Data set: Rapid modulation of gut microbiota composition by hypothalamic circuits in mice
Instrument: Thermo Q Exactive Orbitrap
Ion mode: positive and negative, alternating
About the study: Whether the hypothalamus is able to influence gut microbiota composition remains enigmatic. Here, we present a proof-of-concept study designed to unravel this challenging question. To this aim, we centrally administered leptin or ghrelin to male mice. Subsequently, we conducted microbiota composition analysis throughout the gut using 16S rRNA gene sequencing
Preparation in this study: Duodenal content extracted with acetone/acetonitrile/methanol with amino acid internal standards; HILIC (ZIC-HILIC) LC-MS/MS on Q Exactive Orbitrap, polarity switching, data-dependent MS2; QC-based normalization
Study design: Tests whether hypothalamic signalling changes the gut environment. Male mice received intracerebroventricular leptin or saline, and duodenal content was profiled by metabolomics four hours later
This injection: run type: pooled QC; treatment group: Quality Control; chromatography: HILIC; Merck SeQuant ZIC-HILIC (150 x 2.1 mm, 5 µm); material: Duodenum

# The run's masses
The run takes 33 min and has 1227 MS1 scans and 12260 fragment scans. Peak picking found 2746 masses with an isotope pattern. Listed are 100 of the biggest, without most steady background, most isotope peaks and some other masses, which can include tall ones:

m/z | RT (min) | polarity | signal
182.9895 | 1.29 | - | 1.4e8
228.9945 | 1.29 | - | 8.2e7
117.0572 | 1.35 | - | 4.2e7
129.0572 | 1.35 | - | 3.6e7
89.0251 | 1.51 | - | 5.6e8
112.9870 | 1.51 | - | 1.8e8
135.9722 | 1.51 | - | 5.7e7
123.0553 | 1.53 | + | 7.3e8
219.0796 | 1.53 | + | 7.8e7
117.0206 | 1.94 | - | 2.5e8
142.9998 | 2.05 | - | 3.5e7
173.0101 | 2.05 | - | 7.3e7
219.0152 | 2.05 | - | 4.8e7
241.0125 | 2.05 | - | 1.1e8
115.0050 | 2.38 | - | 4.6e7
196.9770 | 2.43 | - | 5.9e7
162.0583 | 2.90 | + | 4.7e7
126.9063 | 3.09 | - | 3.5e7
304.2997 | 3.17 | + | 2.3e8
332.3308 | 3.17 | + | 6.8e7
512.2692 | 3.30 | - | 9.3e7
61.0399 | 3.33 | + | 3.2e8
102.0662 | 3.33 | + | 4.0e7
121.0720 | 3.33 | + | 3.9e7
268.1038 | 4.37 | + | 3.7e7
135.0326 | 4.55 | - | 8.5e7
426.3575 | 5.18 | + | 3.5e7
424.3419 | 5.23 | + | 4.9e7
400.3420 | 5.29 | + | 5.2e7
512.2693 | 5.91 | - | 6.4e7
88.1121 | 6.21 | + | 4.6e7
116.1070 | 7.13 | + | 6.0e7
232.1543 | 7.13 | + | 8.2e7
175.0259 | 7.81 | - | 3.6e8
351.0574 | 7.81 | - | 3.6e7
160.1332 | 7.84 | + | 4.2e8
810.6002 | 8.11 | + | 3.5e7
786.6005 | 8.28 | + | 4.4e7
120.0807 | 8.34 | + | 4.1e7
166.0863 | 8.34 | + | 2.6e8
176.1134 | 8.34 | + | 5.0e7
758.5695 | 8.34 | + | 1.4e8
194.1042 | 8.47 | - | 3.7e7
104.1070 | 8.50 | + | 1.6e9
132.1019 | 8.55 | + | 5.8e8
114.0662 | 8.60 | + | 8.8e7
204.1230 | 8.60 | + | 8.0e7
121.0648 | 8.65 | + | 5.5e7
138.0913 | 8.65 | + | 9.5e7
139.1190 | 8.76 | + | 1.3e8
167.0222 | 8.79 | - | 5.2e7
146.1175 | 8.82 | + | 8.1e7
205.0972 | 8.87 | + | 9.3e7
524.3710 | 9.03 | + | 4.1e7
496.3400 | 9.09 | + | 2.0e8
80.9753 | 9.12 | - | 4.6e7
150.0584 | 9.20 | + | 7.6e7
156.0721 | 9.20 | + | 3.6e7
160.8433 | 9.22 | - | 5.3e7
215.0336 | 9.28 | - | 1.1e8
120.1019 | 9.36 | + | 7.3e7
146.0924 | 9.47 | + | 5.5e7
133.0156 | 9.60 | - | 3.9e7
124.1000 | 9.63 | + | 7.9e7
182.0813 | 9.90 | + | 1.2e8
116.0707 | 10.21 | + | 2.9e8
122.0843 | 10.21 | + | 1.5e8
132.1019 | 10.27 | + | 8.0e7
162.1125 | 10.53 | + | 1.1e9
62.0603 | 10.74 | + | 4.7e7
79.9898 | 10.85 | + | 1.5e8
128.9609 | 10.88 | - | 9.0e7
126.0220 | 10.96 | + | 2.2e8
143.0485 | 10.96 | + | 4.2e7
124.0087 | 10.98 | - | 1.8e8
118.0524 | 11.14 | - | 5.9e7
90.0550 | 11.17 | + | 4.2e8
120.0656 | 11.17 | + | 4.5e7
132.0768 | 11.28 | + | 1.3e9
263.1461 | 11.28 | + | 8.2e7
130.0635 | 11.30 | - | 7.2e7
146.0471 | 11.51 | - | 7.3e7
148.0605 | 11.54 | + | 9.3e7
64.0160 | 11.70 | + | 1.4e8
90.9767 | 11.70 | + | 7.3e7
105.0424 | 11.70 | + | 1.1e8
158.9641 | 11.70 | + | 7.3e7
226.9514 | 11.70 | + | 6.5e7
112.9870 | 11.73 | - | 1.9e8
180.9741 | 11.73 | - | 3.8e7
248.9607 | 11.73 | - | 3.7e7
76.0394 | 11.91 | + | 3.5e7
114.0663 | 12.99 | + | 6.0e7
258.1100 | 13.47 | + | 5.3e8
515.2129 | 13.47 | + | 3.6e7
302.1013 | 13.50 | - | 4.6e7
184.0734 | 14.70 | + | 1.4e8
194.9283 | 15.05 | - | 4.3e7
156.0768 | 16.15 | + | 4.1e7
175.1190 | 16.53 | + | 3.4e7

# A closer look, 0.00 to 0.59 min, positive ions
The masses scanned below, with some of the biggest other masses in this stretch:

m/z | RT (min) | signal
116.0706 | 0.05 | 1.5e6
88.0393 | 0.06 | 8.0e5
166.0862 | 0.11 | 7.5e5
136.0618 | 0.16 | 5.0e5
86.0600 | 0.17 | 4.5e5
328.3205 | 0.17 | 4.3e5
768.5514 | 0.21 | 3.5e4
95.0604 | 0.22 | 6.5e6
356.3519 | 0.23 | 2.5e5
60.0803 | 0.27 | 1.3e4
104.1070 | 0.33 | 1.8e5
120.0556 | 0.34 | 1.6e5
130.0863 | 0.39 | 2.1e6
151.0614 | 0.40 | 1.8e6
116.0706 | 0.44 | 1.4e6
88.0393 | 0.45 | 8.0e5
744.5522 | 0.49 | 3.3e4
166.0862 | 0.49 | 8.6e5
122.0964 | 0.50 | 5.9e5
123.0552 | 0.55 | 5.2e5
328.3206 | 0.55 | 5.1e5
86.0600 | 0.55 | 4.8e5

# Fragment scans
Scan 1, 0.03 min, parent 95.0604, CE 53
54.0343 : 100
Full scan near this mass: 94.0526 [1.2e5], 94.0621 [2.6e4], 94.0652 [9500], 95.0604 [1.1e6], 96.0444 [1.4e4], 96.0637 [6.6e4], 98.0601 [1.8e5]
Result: The ion is C5H7N2+. Confidence 1.00.
Peak formulas, by exact mass:
54.0343 = C3H4N+

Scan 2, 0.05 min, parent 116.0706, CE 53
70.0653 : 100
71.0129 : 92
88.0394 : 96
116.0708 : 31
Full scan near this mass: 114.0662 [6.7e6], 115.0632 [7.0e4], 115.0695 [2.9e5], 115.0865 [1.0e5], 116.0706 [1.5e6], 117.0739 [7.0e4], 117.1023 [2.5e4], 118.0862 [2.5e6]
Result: Ion C5H10NO2+, likely [M+H]+ of C5H9NO2; structure open. Confidence 0.97.
Peak formulas, by exact mass:
70.0653 = C4H8N+
71.0129 = C3H3O2+
88.0394 = C3H6NO2+
116.0708 = precursor

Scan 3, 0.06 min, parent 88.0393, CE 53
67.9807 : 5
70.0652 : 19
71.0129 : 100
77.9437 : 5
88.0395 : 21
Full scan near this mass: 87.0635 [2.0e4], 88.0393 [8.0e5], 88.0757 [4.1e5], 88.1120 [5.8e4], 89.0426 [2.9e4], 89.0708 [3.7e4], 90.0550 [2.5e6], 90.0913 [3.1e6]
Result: The ion is C3H6NO2+. Confidence 1.00.
Peak formulas, by exact mass:
71.0129 = C3H3O2+
88.0395 = precursor

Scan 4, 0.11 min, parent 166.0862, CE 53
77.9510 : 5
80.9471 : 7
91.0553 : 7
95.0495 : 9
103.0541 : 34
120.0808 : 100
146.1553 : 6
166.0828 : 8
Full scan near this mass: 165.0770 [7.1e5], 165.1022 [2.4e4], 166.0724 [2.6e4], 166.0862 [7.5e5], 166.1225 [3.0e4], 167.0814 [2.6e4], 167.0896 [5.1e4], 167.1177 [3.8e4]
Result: [M+H]+ of C9H11NO2: Phenylalanine, NC(Cc1ccccc1)C(=O)O. Confidence 0.94.
Peak formulas, by exact mass:
91.0553 = C7H7+ benzyl/tropylium
95.0495 = C6H7O+
103.0541 = C8H7+
120.0808 = C8H10N+ phenylalanine immonium
Possible structures for C9H11NO2 [M+H]+ (probability):
Phenylalanine, NC(Cc1ccccc1)C(=O)O, p=0.94
none of these, p=0.06

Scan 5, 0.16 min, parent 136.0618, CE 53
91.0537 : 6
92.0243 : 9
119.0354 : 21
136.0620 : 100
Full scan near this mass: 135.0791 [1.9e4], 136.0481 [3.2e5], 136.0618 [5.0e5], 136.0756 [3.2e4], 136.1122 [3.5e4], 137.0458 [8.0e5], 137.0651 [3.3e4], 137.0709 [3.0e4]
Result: The ion is C5H6N5+. Confidence 1.00.
Peak formulas, by exact mass:
92.0243 = C4H2N3+
119.0354 = C5H3N4+
136.0620 = precursor

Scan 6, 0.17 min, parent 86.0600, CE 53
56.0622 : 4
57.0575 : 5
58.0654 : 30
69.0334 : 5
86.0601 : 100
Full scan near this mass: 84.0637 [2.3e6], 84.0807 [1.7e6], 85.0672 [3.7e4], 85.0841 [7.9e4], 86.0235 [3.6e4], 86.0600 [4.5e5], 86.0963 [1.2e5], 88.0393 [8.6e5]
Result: The ion is C4H8NO+. Confidence 0.99.
Peak formulas, by exact mass:
58.0654 = C3H8N+
69.0334 = C4H5O+
86.0601 = precursor

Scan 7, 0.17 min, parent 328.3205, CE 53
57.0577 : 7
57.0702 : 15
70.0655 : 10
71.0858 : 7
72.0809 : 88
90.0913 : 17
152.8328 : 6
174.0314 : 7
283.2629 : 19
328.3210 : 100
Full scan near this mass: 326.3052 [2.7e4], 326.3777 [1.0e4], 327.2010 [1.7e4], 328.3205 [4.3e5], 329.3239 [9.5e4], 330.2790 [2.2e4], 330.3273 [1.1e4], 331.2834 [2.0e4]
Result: Ion C20H42NO2+, likely [M+H]+ of C20H41NO2; structure open. Confidence 0.97.
Peak formulas, by exact mass:
57.0702 = C4H9+
70.0655 = C4H8N+
71.0858 = C5H11+
72.0809 = C4H10N+
90.0913 = C4H12NO+
283.2629 = C18H35O2+
328.3210 = precursor
Possible structures for C20H41NO2 [M+H]+ (probability):
2-(dimethylamino)ethyl hexadecanoate, CCCCCCCCCCCCCCCC(=O)OCCN(C)C, p=0.16
1-(dimethylamino)ethyl hexadecanoate, CCCCCCCCCCCCCCCC(=O)OC(C)N(C)C, p=0.09
none of these, p=0.75

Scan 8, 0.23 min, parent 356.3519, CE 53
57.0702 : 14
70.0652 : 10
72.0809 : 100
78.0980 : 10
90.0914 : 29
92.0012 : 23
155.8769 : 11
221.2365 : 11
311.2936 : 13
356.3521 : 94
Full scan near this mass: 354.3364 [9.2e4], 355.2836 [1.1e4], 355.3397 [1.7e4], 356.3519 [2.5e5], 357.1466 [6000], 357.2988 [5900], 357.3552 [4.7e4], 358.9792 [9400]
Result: Ion C22H46NO2+, likely [M+H]+ of C22H45NO2; structure open. Confidence 0.97. Likely class: Fatty Acyls.
Peak formulas, by exact mass:
57.0702 = C4H9+
70.0652 = C4H8N+
72.0809 = C4H10N+
90.0914 = C4H12NO+
356.3521 = precursor
Possible structures for C22H45NO2 [M+H]+ (probability):
2-(dimethylamino)ethyl octadecanoate, CCCCCCCCCCCCCCCCCC(=O)OCCN(C)C, p=0.28
1-(dimethylamino)ethyl octadecanoate, CCCCCCCCCCCCCCCCCC(=O)OC(C)N(C)C, p=0.04
none of these, p=0.68

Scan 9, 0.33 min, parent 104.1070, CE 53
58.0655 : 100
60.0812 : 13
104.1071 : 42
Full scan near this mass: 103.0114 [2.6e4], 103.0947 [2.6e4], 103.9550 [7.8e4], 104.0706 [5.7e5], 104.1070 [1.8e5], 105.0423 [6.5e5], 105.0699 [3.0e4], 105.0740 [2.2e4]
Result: The ion is C5H14NO+. Confidence 1.00. Likely class: Organonitrogen compounds.
Peak formulas, by exact mass:
58.0655 = C3H8N+
60.0812 = C3H10N+
104.1071 = precursor

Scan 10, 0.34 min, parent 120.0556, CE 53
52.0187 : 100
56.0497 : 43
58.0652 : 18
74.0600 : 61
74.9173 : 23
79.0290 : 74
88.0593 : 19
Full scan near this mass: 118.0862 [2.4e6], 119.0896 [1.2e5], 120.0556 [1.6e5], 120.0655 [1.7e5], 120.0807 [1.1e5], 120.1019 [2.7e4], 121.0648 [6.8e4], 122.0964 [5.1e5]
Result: The ion is C6H6N3+. Confidence 0.99.
Peak formulas, by exact mass:
52.0187 = C3H2N+
79.0290 = C4H3N2+

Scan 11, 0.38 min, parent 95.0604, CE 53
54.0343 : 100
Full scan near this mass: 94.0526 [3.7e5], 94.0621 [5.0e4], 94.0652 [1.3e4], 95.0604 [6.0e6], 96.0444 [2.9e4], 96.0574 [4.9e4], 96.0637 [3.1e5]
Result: The ion is C5H7N2+. Confidence 1.00.
Peak formulas, by exact mass:
54.0343 = C3H4N+

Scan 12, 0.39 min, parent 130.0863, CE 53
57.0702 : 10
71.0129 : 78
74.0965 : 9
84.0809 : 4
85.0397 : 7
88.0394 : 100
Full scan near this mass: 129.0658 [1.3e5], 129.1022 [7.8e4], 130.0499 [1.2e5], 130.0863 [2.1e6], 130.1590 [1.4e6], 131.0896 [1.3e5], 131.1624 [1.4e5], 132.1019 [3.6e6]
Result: Ion C6H12NO2+, likely [M+H]+ of C6H11NO2; structure open. Confidence 0.95.
Peak formulas, by exact mass:
57.0702 = C4H9+
71.0129 = C3H3O2+
74.0965 = C4H12N+
84.0809 = C5H10N+
88.0394 = C3H6NO2+
Possible structures for C6H11NO2 [M+H]+ (probability):
CC(C)NC(=O)C=CO (in silico), p=0.09
3-propoxyprop-2-enamide, CCCOC=CC(N)=O, p=0.03
3-hydroxy-N-propylprop-2-enamide, CCCNC(=O)C=CO, p=0.03
none of these, p=0.85

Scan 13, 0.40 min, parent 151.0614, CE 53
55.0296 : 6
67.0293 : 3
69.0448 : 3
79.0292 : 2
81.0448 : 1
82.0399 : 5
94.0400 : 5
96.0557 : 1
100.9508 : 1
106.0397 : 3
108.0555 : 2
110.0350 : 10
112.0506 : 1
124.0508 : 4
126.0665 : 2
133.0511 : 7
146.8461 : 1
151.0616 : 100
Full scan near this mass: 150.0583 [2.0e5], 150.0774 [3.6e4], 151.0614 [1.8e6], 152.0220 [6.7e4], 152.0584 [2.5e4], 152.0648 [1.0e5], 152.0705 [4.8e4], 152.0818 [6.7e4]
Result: The ion is C6H7N4O+. Confidence 1.00. Likely class: Imidazopyrimidines.
Peak formulas, by exact mass:
55.0296 = C2H3N2+
67.0293 = C3H3N2+
69.0448 = C3H5N2+
79.0292 = C4H3N2+
81.0448 = C4H5N2+
82.0399 = C3H4N3+
94.0400 = C4H4N3+
96.0557 = C4H6N3+
106.0397 = C5H4N3+
108.0555 = C5H6N3+
110.0350 = C4H4N3O+
112.0506 = C4H6N3O+
124.0508 = C5H6N3O+
133.0511 = C6H5N4+
151.0616 = precursor

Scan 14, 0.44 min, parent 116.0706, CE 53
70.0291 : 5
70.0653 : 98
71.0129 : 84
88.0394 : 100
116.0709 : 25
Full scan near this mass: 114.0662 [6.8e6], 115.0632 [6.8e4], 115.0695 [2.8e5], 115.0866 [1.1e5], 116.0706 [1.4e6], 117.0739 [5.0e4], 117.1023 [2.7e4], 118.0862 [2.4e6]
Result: Ion C5H10NO2+, likely [M+H]+ of C5H9NO2; structure open. Confidence 0.97.
Peak formulas, by exact mass:
70.0291 = C3H4NO+
70.0653 = C4H8N+
71.0129 = C3H3O2+
88.0394 = C3H6NO2+
116.0709 = precursor

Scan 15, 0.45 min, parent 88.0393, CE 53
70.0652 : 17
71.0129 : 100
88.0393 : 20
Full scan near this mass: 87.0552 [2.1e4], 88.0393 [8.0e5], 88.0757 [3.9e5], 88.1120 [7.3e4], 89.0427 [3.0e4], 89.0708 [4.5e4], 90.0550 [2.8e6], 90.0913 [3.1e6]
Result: The ion is C3H6NO2+. Confidence 1.00.
Peak formulas, by exact mass:
71.0129 = C3H3O2+
88.0393 = precursor

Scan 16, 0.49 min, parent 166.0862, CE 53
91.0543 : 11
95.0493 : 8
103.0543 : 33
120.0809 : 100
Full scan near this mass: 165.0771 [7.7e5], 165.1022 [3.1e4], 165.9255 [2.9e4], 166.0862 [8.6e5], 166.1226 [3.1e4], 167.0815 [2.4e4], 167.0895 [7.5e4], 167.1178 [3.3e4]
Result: [M+H]+ of C9H11NO2: Phenylalanine, NC(Cc1ccccc1)C(=O)O. Confidence 0.95. Likely class: Carboxylic acids and derivatives.
Peak formulas, by exact mass:
91.0543 = C7H7+ benzyl/tropylium
95.0493 = C6H7O+
103.0543 = C8H7+
120.0809 = C8H10N+ phenylalanine immonium
Possible structures for C9H11NO2 [M+H]+ (probability):
Phenylalanine, NC(Cc1ccccc1)C(=O)O, p=0.95
none of these, p=0.05

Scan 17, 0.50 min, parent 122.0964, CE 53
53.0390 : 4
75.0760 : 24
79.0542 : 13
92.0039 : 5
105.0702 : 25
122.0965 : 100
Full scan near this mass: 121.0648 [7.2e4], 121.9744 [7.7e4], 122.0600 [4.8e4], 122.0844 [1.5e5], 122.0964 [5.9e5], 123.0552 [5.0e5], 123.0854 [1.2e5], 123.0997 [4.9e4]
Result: The ion is C8H12N+. Confidence 1.00.
Peak formulas, by exact mass:
53.0390 = C4H5+
79.0542 = C6H7+
105.0702 = C8H9+
122.0965 = precursor

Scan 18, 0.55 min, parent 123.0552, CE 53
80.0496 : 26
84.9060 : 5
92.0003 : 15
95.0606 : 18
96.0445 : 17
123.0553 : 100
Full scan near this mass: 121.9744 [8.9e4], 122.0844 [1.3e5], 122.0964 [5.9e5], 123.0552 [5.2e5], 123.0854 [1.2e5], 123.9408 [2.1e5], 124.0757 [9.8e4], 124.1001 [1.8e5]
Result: Ion C6H7N2O+, likely [M+H]+ of C6H6N2O; structure open. Confidence 0.98.
Peak formulas, by exact mass:
80.0496 = C5H6N+
95.0606 = C5H7N2+
96.0445 = C5H6NO+
123.0553 = precursor
Possible structures for C6H6N2O [M+H]+ (probability):
Nicotinamide, NC(=O)c1cccnc1, p=0.41
Isonicotinamide, NC(=O)c1ccncc1, p=0.05
none of these, p=0.54

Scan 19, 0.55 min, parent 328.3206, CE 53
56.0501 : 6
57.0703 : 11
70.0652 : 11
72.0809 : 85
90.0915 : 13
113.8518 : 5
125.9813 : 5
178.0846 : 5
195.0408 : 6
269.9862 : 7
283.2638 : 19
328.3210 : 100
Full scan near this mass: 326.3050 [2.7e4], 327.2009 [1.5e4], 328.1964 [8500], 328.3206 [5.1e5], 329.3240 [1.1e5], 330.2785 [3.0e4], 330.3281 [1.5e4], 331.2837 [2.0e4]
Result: Ion C20H42NO2+, likely [M+H]+ of C20H41NO2; structure open. Confidence 0.96. Likely class: Fatty Acyls.
Peak formulas, by exact mass:
56.0501 = C3H6N+
57.0703 = C4H9+
70.0652 = C4H8N+
72.0809 = C4H10N+
90.0915 = C4H12NO+
283.2638 = C18H35O2+
328.3210 = precursor
Possible structures for C20H41NO2 [M+H]+ (probability):
2-(dimethylamino)ethyl hexadecanoate, CCCCCCCCCCCCCCCC(=O)OCCN(C)C, p=0.16
1-(dimethylamino)ethyl hexadecanoate, CCCCCCCCCCCCCCCC(=O)OC(C)N(C)C, p=0.09
none of these, p=0.75

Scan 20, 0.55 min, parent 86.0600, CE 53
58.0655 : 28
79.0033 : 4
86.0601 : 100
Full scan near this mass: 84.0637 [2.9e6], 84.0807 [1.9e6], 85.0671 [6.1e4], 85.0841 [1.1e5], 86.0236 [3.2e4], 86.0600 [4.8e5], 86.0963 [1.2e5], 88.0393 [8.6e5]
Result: The ion is C4H8NO+. Confidence 0.99.
Peak formulas, by exact mass:
58.0655 = C3H8N+
86.0601 = precursor

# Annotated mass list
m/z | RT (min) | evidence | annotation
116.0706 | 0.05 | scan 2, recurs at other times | probably C5H9NO2 [M+H]+ (perhaps background, or a peak's tail)
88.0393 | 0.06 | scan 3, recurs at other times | C3H6NO2+ (perhaps background, or a peak's tail)
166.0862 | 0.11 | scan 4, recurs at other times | Phenylalanine, C9H11NO2 [M+H]+ (perhaps background, or a peak's tail)
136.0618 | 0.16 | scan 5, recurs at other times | C5H6N5+ (perhaps background, or a peak's tail)
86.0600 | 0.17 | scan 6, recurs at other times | C4H8NO+ (perhaps background, or a peak's tail)
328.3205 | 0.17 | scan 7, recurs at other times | probably C20H41NO2 [M+H]+ (perhaps background, or a peak's tail)
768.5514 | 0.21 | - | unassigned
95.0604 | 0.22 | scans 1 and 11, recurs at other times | C5H7N2+ (perhaps background, or a peak's tail)
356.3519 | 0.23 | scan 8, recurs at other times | probably C22H45NO2 [M+H]+ (perhaps background, or a peak's tail)
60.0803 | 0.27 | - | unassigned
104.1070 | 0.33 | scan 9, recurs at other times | C5H14NO+ (perhaps background, or a peak's tail)
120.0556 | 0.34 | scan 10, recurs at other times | C6H6N3+ (perhaps background, or a peak's tail)
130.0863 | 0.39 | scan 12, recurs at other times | probably C6H11NO2 [M+H]+ (perhaps background, or a peak's tail)
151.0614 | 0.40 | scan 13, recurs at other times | C6H7N4O+ (perhaps background, or a peak's tail)
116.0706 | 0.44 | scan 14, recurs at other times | probably C5H9NO2 [M+H]+ (perhaps background, or a peak's tail)
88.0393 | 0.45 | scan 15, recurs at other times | C3H6NO2+ (perhaps background, or a peak's tail)
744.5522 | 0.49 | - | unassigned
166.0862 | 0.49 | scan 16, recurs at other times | Phenylalanine, C9H11NO2 [M+H]+ (perhaps background, or a peak's tail)
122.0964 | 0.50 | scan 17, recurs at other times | C8H12N+ (perhaps background, or a peak's tail)
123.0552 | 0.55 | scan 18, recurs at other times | probably C6H6N2O [M+H]+ (perhaps background, or a peak's tail)
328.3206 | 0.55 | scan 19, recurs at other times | probably C20H41NO2 [M+H]+ (perhaps background, or a peak's tail)
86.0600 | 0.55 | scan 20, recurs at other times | C4H8NO+ (perhaps background, or a peak's tail)